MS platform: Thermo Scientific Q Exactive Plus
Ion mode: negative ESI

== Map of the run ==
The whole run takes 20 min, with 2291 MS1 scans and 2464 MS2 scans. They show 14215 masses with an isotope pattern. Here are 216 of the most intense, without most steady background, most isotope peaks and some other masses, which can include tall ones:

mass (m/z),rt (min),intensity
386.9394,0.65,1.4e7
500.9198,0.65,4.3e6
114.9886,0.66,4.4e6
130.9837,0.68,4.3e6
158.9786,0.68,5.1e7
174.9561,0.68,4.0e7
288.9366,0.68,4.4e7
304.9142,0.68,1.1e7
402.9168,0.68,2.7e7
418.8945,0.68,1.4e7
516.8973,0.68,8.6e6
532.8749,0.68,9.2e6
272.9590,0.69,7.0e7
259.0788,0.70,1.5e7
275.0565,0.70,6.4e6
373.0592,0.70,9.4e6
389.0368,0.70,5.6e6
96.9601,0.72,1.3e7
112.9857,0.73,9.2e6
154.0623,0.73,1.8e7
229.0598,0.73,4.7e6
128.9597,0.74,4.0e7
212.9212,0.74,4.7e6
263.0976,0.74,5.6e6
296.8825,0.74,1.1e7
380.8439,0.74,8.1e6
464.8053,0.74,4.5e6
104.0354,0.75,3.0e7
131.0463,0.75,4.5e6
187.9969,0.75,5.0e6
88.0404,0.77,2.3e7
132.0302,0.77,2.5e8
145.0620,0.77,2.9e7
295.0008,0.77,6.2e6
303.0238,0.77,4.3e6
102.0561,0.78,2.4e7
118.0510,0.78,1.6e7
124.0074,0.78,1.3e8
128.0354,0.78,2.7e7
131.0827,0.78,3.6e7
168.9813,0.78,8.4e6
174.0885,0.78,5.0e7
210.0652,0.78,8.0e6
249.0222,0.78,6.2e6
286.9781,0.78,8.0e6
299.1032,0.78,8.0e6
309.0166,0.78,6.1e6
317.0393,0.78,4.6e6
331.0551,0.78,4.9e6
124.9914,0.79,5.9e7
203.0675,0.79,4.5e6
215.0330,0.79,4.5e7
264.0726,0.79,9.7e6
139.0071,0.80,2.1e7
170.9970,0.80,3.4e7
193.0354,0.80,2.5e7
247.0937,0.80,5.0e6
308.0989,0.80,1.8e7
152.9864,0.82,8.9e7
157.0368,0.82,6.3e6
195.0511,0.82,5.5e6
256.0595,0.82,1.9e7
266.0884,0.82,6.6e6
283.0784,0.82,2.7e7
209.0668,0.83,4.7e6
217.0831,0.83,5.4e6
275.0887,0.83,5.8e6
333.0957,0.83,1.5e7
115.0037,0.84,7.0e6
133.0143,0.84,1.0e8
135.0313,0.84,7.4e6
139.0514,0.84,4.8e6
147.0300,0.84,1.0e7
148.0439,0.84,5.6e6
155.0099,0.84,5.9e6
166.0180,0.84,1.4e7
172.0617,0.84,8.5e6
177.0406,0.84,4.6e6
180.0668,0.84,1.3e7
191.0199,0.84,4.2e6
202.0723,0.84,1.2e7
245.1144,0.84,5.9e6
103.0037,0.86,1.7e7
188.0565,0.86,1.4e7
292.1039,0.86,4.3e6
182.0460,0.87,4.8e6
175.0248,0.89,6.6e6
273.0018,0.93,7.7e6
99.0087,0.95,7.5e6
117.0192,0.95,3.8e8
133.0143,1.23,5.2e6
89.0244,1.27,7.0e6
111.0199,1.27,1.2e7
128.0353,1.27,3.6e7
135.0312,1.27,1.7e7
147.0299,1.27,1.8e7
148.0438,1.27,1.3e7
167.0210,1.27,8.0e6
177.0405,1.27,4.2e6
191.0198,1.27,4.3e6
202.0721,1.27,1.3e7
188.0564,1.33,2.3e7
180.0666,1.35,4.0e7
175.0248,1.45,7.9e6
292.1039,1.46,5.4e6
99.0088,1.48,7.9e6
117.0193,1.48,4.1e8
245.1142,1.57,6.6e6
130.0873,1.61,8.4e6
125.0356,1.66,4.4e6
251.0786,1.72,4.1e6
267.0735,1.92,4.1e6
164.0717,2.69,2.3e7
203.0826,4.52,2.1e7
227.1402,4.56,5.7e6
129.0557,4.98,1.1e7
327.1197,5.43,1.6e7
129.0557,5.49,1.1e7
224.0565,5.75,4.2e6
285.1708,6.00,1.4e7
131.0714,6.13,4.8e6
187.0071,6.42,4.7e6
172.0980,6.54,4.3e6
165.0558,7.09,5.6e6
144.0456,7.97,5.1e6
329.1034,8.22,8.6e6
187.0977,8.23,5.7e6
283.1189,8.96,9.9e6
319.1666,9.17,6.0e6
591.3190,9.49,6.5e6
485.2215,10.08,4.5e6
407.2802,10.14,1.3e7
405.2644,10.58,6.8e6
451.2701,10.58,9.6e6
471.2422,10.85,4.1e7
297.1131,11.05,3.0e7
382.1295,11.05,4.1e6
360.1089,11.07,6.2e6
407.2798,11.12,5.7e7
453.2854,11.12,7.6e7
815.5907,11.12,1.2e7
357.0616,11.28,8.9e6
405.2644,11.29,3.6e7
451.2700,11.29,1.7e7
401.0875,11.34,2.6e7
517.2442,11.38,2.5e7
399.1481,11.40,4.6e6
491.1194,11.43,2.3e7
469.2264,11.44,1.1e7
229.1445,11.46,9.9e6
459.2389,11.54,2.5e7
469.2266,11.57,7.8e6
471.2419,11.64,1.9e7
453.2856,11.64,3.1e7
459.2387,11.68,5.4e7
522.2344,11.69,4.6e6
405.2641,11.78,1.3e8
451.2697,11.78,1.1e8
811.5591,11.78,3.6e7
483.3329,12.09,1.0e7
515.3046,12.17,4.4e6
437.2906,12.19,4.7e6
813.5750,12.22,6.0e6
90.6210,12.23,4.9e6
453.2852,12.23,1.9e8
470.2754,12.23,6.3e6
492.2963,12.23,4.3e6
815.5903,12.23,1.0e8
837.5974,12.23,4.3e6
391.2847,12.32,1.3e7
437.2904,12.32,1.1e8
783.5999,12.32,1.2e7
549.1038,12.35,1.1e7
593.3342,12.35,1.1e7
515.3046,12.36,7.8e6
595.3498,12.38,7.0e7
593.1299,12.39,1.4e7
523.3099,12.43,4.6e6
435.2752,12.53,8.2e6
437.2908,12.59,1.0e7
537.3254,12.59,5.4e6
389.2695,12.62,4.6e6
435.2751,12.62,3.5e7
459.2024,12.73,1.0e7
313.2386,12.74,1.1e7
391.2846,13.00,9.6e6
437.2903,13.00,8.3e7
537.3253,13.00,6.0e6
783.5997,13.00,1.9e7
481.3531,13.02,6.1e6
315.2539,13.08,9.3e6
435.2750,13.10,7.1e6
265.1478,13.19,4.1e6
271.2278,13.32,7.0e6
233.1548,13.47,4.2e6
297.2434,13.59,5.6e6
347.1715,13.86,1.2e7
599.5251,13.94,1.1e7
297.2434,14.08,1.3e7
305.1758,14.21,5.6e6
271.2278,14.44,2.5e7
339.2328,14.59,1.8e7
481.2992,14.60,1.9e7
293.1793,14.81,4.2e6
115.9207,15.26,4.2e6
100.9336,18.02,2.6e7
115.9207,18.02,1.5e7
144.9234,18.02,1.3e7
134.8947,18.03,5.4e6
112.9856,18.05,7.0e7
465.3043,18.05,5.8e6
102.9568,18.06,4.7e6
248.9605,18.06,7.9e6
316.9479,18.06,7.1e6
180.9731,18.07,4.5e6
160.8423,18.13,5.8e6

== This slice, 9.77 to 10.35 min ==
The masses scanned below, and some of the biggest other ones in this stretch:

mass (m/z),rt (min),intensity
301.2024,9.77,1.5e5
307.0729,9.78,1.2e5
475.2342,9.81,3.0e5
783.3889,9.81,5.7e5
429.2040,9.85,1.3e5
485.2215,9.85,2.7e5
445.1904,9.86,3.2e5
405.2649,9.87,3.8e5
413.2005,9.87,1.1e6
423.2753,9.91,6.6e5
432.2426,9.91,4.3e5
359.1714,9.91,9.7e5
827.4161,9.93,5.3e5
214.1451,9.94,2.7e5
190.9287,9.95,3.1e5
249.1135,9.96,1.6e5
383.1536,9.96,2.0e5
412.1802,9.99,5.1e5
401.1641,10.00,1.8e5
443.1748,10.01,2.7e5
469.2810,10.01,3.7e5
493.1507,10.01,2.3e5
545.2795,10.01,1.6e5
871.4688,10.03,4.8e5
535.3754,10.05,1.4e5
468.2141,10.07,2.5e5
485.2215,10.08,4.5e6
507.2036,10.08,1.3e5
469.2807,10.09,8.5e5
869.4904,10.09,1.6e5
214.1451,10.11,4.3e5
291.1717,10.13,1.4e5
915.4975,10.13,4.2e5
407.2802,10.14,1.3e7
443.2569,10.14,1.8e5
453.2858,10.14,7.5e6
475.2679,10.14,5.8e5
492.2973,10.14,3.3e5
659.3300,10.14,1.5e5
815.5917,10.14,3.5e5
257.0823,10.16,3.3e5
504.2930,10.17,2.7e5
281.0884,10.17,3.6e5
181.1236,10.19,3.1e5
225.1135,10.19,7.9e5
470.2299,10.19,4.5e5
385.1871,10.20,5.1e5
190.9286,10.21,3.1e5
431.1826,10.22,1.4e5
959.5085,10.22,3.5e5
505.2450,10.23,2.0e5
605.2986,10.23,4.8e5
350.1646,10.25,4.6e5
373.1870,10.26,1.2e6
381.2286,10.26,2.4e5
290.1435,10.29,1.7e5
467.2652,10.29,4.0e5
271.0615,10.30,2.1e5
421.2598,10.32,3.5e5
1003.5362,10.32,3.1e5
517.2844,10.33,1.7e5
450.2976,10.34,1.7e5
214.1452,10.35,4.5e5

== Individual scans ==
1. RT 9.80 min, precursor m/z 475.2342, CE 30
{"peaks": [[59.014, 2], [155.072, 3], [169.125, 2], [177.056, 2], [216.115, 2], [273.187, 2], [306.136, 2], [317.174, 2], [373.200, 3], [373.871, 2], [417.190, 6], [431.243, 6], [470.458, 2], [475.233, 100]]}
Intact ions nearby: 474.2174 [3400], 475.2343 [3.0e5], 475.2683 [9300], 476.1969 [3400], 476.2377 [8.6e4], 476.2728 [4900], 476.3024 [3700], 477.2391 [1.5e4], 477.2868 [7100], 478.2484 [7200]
Tentative composition C26H35O8-. Estimated probability 0.80.
Annotated peaks:
475.233 = C26H35O8- (precursor)
431.243 = C25H35O6- (CO2 lost)
417.190 = C23H29O7- (C3H6O lost)
373.200 = C22H29O5- (C4H6O3 lost)
216.115 = C14H16O2-•
177.056 = C10H9O3-
155.072 = C8H11O3-
59.014 = C2H3O2-

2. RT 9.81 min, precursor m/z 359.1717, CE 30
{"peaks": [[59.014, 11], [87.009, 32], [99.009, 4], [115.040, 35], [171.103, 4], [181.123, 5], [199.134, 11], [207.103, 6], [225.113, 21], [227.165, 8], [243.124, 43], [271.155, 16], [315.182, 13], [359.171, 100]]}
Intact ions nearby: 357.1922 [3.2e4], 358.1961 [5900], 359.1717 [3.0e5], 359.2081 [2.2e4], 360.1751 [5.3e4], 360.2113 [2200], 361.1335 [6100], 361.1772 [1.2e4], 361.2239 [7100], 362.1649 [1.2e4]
Likely formula C17H28O8 ([M-H]-, ion C17H27O8-). Estimated probability 0.87.
Annotated peaks:
359.171 = C17H27O8- (precursor)
315.182 = C16H27O6- (CO2 lost)
271.155 = C14H23O5- (C3H4O3 lost)
243.124 = C12H19O5- (C5H8O3 lost)
227.165 = C13H23O3- (C4H4O5 lost)
225.113 = C12H17O4- (C5H10O4 lost)
207.103 = C12H15O3- (C5H12O5 lost)
199.134 = C11H19O3- (C6H8O5 lost)
181.123 = C11H17O2- (C6H10O6 lost)
171.103 = C9H15O3- (C8H12O5 lost)
115.040 = C5H7O3-
99.009 = C4H3O3-
87.009 = C3H3O3-
59.014 = C2H3O2-

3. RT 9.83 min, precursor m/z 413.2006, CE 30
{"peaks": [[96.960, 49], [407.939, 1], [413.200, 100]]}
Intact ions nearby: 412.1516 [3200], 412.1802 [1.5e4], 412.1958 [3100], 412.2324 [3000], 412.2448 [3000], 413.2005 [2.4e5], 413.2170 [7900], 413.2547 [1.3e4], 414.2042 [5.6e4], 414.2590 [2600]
Tentative composition C21H33O6S-. Estimated probability 0.51.
Annotated peaks:
413.200 = C21H33O6S- (precursor)
96.960 = HO4S-
Chance of each structure for C21H34O6S [M-H]-:
0.20 CC(=O)C1CCC2C3CCC4CC(O)(OS(=O)(=O)O)CCC4(C)C3CCC12C
0.04 CC(O)C1(O)CCC2C3CC=C4CC(OS(=O)(=O)O)CCC4(C)C3CCC21C
0.03 N-Palmitoyl Arginine, CC12CCC3C(CCC4CCCCC43C)C1CCC2=CC(O)(O)OS(=O)(=O)O
0.73 other

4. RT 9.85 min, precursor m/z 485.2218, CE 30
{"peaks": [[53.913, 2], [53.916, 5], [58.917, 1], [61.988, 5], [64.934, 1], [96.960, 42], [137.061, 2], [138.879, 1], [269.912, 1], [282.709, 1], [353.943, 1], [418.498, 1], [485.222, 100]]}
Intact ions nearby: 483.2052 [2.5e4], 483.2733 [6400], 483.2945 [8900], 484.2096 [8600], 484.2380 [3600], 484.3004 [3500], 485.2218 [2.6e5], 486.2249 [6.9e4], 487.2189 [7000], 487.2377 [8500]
Formula candidates: C24H37O8S- 0.17. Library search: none.

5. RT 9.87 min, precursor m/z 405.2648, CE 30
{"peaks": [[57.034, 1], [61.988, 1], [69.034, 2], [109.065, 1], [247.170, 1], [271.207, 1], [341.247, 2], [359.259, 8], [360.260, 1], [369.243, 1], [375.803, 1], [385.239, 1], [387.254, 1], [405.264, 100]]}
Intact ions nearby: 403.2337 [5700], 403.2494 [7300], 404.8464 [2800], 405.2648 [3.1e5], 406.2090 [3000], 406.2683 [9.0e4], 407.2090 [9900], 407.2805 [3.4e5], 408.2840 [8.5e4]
Composition C24H37O5-; not identified further. Estimated probability 1.00. Likely class: Steroids and steroid derivatives.
Annotated peaks:
405.264 = C24H37O5- (precursor)
387.254 = C24H35O4- (H2O lost)
369.243 = C24H33O3- (2 H2O lost)
359.259 = C23H35O3- (CH2O2 lost)
341.247 = C23H33O2- (CH2O2 + H2O lost)
271.207 = C19H27O- (C5H10O4 lost)
247.170 = C16H23O2- (C8H14O3 lost)
109.065 = C7H9O-
69.034 = C4H5O-
57.034 = C3H5O-

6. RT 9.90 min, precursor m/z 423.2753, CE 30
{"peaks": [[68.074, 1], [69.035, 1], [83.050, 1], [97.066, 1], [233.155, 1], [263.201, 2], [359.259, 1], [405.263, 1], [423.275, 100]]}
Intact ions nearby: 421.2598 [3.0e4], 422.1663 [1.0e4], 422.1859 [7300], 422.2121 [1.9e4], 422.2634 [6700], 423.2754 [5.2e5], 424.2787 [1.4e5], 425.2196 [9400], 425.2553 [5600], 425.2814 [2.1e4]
Composition C24H39O6-; not identified further. Estimated probability 1.00. Likely class: Steroids and steroid derivatives.
Annotated peaks:
423.275 = C24H39O6- (precursor)
405.263 = C24H37O5- (H2O lost)
359.259 = C23H35O3- (CH2O2 + H2O lost)
263.201 = C17H27O2- (C7H12O4 lost)
233.155 = C15H21O2- (C9H18O4 lost)
97.066 = C6H9O-
83.050 = C5H7O-
69.035 = C4H5O-

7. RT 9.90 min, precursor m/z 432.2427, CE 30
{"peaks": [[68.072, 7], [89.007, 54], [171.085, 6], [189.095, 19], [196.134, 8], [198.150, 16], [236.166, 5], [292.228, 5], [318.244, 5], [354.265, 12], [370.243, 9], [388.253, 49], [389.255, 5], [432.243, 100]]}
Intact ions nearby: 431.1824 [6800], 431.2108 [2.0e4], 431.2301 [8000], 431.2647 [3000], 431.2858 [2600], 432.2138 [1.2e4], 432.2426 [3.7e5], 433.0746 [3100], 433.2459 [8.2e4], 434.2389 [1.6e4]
Tentative composition C21H38NO6S-. Estimated probability 0.51.
Annotated peaks:
432.243 = C21H38NO6S- (precursor)
388.253 = C20H38NO4S- (CO2 lost)
354.265 = C20H36NO4- (CH2O2S lost)
318.244 = C20H32NO2-
292.228 = C18H30NO2- (C3H8O4S lost)
236.166 = C14H22NO2- (C7H16O4S lost)
198.150 = C11H20NO2-
196.134 = C11H18NO2-
189.095 = C9H17O2S-
171.085 = C9H15OS-
89.007 = C3H5OS-

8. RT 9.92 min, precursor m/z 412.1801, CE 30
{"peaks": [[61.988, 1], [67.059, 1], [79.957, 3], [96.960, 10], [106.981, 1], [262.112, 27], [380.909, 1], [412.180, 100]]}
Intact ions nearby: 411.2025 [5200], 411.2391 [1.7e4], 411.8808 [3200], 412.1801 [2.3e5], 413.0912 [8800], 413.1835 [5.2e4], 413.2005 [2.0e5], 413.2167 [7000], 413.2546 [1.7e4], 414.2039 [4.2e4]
Tentative composition C20H30NO6S-. Estimated probability 0.52.
Annotated peaks:
412.180 = C20H30NO6S- (precursor)
262.112 = C11H20NO4S- (C9H10O2 lost)
106.981 = C2H3O3S-
96.960 = HO4S-
Chance of each structure for C20H31NO6S [M-H]-:
0.15 Cc1c(O)cc2c(c1C)OC(C)(CCCC(C)C(=O)NCCS(=O)(=O)O)CC2 (in silico)
0.85 other

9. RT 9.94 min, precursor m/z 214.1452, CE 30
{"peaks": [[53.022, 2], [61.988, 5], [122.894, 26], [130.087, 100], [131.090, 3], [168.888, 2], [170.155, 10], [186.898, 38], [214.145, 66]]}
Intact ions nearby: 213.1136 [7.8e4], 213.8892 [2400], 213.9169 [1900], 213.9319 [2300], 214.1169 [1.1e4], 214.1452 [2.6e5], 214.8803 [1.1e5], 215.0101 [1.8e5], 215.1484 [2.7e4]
Likely formula C11H21NO3 ([M-H]-, ion C11H20NO3-). Estimated probability 1.00. Likely class: Carboxylic acids and derivatives.
Annotated peaks:
214.145 = C11H20NO3- (precursor)
170.155 = C10H20NO- (CO2 lost)
130.087 = C6H12NO2- (C5H8O lost)

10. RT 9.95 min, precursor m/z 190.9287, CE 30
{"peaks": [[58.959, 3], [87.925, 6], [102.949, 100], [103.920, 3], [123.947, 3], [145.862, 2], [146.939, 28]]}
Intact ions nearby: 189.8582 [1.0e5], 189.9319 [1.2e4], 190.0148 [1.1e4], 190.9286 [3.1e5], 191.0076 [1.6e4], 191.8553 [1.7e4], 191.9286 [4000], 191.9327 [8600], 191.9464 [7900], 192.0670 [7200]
Reads as inorganic or metal-containing ion. Estimated probability 0.80.

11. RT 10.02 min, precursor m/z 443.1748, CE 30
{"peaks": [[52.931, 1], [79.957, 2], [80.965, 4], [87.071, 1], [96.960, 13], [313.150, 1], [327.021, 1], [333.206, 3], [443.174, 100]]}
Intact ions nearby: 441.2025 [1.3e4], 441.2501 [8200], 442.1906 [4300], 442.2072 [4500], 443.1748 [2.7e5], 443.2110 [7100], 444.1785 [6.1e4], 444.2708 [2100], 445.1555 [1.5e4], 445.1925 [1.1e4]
Composition C21H31O8S-; not identified further. Estimated probability 0.96. Likely class: Steroids and steroid derivatives.
Annotated peaks:
443.174 = C21H31O8S- (precursor)
333.206 = C20H29O4- (CH2O4S lost)
96.960 = HO4S-
80.965 = HO3S-

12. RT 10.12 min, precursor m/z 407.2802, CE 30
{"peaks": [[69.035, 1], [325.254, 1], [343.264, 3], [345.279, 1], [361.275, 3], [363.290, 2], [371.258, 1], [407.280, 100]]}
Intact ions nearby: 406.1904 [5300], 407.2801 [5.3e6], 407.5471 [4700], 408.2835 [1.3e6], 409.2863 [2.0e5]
Composition C24H39O5-; not identified further. Estimated probability 1.00. Likely class: Steroids and steroid derivatives.
Annotated peaks:
407.280 = C24H39O5- (precursor)
371.258 = C24H35O3- (2 H2O lost)
363.290 = C23H39O3- (CO2 lost)
361.275 = C23H37O3- (CH2O2 lost)
345.279 = C23H37O2- (CH2O3 lost)
343.264 = C23H35O2- (CH2O2 + H2O lost)
325.254 = C23H33O-
69.035 = C4H5O-

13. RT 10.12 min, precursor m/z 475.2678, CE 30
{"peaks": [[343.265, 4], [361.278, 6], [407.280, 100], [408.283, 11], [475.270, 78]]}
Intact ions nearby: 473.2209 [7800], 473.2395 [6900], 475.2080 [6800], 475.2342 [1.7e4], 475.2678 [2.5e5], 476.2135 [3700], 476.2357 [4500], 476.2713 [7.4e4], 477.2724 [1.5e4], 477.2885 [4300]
Composition C25H40NaO7-; not identified further. This ion alone may not settle the call. Estimated probability 0.97.
Annotated peaks:
475.270 = C25H40NaO7- (precursor)
407.280 = C24H39O5- (CHNaO2 lost)

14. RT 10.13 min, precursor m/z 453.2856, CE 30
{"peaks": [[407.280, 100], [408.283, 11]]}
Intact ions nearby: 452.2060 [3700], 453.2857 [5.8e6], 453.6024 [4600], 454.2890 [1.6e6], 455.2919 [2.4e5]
Composition C25H41O7-; not identified further. Estimated probability 0.99. Likely class: Steroids and steroid derivatives.
Annotated peaks:
407.280 = C24H39O5- (CH2O2 lost)

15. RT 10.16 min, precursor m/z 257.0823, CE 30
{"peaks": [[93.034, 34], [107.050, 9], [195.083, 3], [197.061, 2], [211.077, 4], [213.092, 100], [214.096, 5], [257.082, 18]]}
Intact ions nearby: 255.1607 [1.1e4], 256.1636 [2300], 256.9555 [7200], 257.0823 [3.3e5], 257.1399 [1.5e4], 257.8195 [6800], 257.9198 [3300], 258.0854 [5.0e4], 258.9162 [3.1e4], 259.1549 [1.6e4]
Likely formula C15H14O4 ([M-H]-, ion C15H13O4-). Estimated probability 1.00.
Annotated peaks:
257.082 = C15H13O4- (precursor)
213.092 = C14H13O2- (CO2 lost)
107.050 = C7H7O- (C8H6O3 lost)
93.034 = C6H5O- (C9H8O3 lost)
Chance of each structure for C15H14O4 [M-H]-:
0.12 Lunularic acid, O=C(O)c1c(O)cccc1CCc1ccc(O)cc1
0.88 other

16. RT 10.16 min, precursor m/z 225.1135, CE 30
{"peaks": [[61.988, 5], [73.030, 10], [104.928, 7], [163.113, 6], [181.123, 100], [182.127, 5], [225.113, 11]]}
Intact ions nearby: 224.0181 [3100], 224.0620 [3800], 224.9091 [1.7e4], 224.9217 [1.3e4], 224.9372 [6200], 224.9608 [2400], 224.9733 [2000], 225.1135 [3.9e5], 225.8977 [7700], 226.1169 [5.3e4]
Likely formula C12H18O4 ([M-H]-, ion C12H17O4-). Estimated probability 1.00.
Annotated peaks:
225.113 = C12H17O4- (precursor)
181.123 = C11H17O2- (CO2 lost)
163.113 = C11H15O- (CH2O3 lost)
73.030 = C3H5O2- (C9H12O2 lost)
Chance of each structure for C12H18O4 [M-H]-:
0.15 2,9-dimethyldec-5-ynedioic acid, CC(CCC#CCCC(C)C(=O)O)C(=O)O
0.85 other

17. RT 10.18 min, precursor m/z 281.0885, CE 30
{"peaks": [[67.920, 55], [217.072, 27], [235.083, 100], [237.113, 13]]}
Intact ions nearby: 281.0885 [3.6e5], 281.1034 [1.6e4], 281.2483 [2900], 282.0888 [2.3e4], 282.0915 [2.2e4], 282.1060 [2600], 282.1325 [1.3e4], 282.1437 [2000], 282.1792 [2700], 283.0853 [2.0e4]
Tentative composition C10H17O9-. This scan alone may not settle the call. Estimated probability 0.73.
Annotated peaks:
235.083 = C9H15O7- (CH2O2 lost)
217.072 = C9H13O6- (CH2O2 + H2O lost)

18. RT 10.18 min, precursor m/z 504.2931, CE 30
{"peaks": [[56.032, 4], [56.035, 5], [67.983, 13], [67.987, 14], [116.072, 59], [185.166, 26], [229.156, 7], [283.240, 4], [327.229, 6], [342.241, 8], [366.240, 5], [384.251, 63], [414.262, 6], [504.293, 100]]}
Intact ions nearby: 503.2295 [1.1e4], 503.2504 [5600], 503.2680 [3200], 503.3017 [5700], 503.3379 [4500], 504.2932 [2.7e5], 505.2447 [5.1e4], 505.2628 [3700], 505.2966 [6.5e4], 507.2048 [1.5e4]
Tentative composition C23H42N3O9-. Estimated probability 0.51.
Annotated peaks:
504.293 = C23H42N3O9- (precursor)
384.251 = C19H34N3O5- (C4H8O4 lost)
366.240 = C19H32N3O4- (C4H10O5 lost)
327.229 = C17H31N2O4- (C6H11NO5 lost)
229.156 = C11H21N2O3-
185.166 = C10H21N2O-
116.072 = C5H10NO2-

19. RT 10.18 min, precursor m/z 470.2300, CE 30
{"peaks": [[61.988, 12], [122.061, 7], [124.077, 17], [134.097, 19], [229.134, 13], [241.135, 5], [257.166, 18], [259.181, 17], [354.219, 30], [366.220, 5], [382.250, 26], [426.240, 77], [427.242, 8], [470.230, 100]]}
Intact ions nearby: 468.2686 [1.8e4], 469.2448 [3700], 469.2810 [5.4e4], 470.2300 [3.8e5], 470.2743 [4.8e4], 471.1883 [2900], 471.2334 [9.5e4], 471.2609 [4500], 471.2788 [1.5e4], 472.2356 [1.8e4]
Composition C25H32N3O6-; not identified further. Estimated probability 0.97. Likely class: Tetrapyrroles and derivatives.
Annotated peaks:
470.230 = C25H32N3O6- (precursor)
426.240 = C24H32N3O4- (CO2 lost)
382.250 = C23H32N3O2- (C2O4 lost)
354.219 = C21H28N3O2- (C4H4O4 lost)
259.181 = C16H23N2O-
257.166 = C16H21N2O-
241.135 = C15H17N2O-
229.134 = C14H17N2O-
134.097 = C9H12N-
124.077 = C7H10NO-
122.061 = C7H8NO-

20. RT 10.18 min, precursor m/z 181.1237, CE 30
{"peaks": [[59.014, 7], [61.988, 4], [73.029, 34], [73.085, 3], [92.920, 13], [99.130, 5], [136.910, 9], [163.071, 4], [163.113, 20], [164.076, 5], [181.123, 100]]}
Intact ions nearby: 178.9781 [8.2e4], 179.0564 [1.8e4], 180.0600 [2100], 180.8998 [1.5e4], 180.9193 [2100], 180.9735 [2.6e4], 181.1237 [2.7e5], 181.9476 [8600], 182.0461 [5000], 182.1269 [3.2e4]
Appears at about the same time as scan 16, which has this ion among its fragments, so it may be a piece broken off in the ion source. Without that clue: Composition C11H17O2-; not identified further. Estimated probability 1.00.
Annotated peaks:
181.123 = C11H17O2- (precursor)
163.113 = C11H15O- (H2O lost)
73.029 = C3H5O2- (C8H12 lost)
59.014 = C2H3O2- (C9H14 lost)

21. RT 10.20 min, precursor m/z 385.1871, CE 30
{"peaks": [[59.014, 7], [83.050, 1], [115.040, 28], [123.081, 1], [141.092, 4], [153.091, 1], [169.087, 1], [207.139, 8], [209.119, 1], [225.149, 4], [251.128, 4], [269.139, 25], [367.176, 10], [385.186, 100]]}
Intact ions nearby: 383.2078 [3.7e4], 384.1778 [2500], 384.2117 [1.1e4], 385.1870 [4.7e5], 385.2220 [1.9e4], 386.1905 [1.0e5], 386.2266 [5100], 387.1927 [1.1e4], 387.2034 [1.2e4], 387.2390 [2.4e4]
Composition C19H29O8-; not identified further. Estimated probability 0.98.
Annotated peaks:
385.186 = C19H29O8- (precursor)
367.176 = C19H27O7- (H2O lost)
269.139 = C14H21O5- (C5H8O3 lost)
251.128 = C14H19O4- (C5H10O4 lost)
225.149 = C13H21O3- (C6H8O5 lost)
209.119 = C12H17O3- (C7H12O5 lost)
207.139 = C13H19O2- (C6H10O6 lost)
169.087 = C9H13O3-
153.091 = C9H13O2-
141.092 = C8H13O2-
123.081 = C8H11O-
115.040 = C5H7O3-
83.050 = C5H7O-
59.014 = C2H3O2-

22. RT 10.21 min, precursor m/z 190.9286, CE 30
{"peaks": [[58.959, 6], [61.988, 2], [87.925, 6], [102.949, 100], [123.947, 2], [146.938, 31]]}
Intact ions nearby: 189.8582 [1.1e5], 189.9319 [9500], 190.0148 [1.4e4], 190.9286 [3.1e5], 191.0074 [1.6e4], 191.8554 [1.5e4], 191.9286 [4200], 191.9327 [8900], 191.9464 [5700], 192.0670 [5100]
Reads as inorganic or metal-containing ion. Estimated probability 0.80.

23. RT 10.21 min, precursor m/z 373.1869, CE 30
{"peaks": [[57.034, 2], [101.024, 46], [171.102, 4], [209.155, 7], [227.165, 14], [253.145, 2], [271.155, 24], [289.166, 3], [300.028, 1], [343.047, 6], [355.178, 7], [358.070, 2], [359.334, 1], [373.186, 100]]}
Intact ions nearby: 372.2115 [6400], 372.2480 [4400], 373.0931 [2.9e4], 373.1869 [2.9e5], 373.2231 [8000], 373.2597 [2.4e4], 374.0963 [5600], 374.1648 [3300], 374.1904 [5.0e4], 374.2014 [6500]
Composition C18H29O8-; not identified further. Estimated probability 1.00.
Annotated peaks:
373.186 = C18H29O8- (precursor)
289.166 = C14H25O6- (C4H4O2 lost)
271.155 = C14H23O5- (C4H6O3 lost)
227.165 = C13H23O3- (C5H6O5 lost)
209.155 = C13H21O2- (C5H8O6 lost)
171.102 = C9H15O3-
101.024 = C4H5O3-

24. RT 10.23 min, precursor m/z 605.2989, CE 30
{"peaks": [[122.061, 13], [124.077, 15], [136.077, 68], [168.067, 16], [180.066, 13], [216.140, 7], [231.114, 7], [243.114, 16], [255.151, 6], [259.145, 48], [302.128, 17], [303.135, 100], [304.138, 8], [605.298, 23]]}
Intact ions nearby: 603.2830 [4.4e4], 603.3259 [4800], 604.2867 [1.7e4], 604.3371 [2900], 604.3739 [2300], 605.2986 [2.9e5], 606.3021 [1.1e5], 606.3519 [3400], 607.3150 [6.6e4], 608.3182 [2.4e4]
Formula candidates: C33H41N4O7- 0.11. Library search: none.

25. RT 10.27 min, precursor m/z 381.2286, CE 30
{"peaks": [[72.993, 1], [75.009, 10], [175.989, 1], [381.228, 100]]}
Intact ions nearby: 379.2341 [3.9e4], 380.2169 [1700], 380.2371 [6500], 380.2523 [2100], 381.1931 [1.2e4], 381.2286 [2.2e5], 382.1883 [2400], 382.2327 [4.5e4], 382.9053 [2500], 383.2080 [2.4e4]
Tentative composition C21H33O6-. Estimated probability 0.81.
Annotated peaks:
381.228 = C21H33O6- (precursor)
75.009 = C2H3O3-
72.993 = C2HO3-

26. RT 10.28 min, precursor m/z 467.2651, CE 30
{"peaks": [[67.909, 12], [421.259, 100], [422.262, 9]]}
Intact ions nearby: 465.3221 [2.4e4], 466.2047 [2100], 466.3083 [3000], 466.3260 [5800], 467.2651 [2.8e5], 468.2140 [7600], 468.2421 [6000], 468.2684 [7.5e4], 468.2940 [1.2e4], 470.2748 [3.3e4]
Tentative composition C25H39O8-. This scan alone may not settle the call. Estimated probability 0.86.
Annotated peaks:
421.259 = C24H37O6- (CH2O2 lost)

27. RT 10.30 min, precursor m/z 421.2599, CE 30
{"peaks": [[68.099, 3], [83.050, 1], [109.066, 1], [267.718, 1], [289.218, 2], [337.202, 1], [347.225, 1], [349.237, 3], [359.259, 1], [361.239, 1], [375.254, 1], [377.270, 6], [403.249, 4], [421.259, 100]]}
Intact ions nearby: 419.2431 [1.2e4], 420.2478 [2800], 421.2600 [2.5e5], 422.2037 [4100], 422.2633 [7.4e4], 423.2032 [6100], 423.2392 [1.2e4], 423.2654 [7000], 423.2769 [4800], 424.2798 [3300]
Composition C24H37O6-; not identified further. Estimated probability 1.00.
Annotated peaks:
421.259 = C24H37O6- (precursor)
403.249 = C24H35O5- (H2O lost)
377.270 = C23H37O4- (CO2 lost)
375.254 = C23H35O4- (CH2O2 lost)
359.259 = C23H35O3- (CH2O3 lost)
349.237 = C21H33O4- (C3H4O2 lost)
337.202 = C19H29O5- (C5H8O lost)
109.066 = C7H9O-
83.050 = C5H7O-

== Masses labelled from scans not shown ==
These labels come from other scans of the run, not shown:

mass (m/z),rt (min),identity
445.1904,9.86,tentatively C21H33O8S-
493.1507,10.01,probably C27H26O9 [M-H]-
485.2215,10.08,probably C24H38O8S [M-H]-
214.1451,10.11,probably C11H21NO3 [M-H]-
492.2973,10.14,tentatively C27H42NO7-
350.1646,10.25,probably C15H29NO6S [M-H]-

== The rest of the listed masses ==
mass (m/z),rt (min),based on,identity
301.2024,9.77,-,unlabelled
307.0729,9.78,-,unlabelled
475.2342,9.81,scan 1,tentatively C26H35O8-
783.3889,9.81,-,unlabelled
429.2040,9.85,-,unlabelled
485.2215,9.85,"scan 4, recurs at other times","unlabelled (perhaps background, or a peak's tail)"
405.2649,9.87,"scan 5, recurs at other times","C24H37O5- (perhaps background, or a peak's tail)"
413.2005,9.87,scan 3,tentatively C21H33O6S-
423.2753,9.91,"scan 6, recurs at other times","C24H39O6- (perhaps background, or a peak's tail)"
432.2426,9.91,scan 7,tentatively C21H38NO6S-
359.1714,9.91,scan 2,probably C17H28O8 [M-H]-
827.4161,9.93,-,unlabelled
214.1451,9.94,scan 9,probably C11H21NO3 [M-H]-
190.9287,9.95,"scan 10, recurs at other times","probably an inorganic or metal-containing ion (perhaps background, or a peak's tail)"
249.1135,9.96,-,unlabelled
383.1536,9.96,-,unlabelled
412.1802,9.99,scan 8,tentatively C20H30NO6S-
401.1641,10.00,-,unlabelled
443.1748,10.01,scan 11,C21H31O8S-
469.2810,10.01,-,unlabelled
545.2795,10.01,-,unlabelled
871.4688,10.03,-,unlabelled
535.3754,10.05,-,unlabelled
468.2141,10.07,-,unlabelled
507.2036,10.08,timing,probably [M+Na-2H]- of the molecule that gives 485.2215 (C24H38O8S)
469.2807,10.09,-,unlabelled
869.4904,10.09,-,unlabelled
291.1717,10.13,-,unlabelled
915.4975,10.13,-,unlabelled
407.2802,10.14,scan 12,C24H39O5-
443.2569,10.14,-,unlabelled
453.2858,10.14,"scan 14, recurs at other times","C25H41O7- (perhaps background, or a peak's tail)"
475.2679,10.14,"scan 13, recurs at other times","probably C25H40NaO7- (perhaps background, or a peak's tail)"
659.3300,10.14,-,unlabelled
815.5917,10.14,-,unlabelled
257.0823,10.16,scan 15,probably C15H14O4 [M-H]-
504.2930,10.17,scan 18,tentatively C23H42N3O9-
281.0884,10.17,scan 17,tentatively C10H17O9-
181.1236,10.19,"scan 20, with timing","C11H17O2-, probably an in-source fragment of the molecule that gives 225.1135 (C12H18O4)"
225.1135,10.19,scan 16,probably C12H18O4 [M-H]-
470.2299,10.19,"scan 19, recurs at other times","C25H32N3O6- (perhaps background, or a peak's tail)"
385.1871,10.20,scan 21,C19H29O8-
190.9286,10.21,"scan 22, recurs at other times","probably an inorganic or metal-containing ion (perhaps background, or a peak's tail)"
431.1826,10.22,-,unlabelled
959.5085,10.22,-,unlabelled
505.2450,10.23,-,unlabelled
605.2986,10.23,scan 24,unlabelled
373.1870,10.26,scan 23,C18H29O8-
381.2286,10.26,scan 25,tentatively C21H33O6-
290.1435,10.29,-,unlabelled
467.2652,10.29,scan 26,tentatively C25H39O8-
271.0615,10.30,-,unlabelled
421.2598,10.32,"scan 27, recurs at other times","C24H37O6- (perhaps background, or a peak's tail)"
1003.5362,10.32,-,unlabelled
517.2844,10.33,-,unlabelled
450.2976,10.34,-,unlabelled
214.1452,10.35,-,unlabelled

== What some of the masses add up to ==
- At 10.08 min, 2 masses probably come from one molecule, C24H38O8S: 485.2215 [M-H]- and 507.2036 [M+Na-2H]-.
- At 10.19 min, 2 masses probably come from one molecule, C12H18O4: 225.1135 [M-H]- and 181.1236 fragment.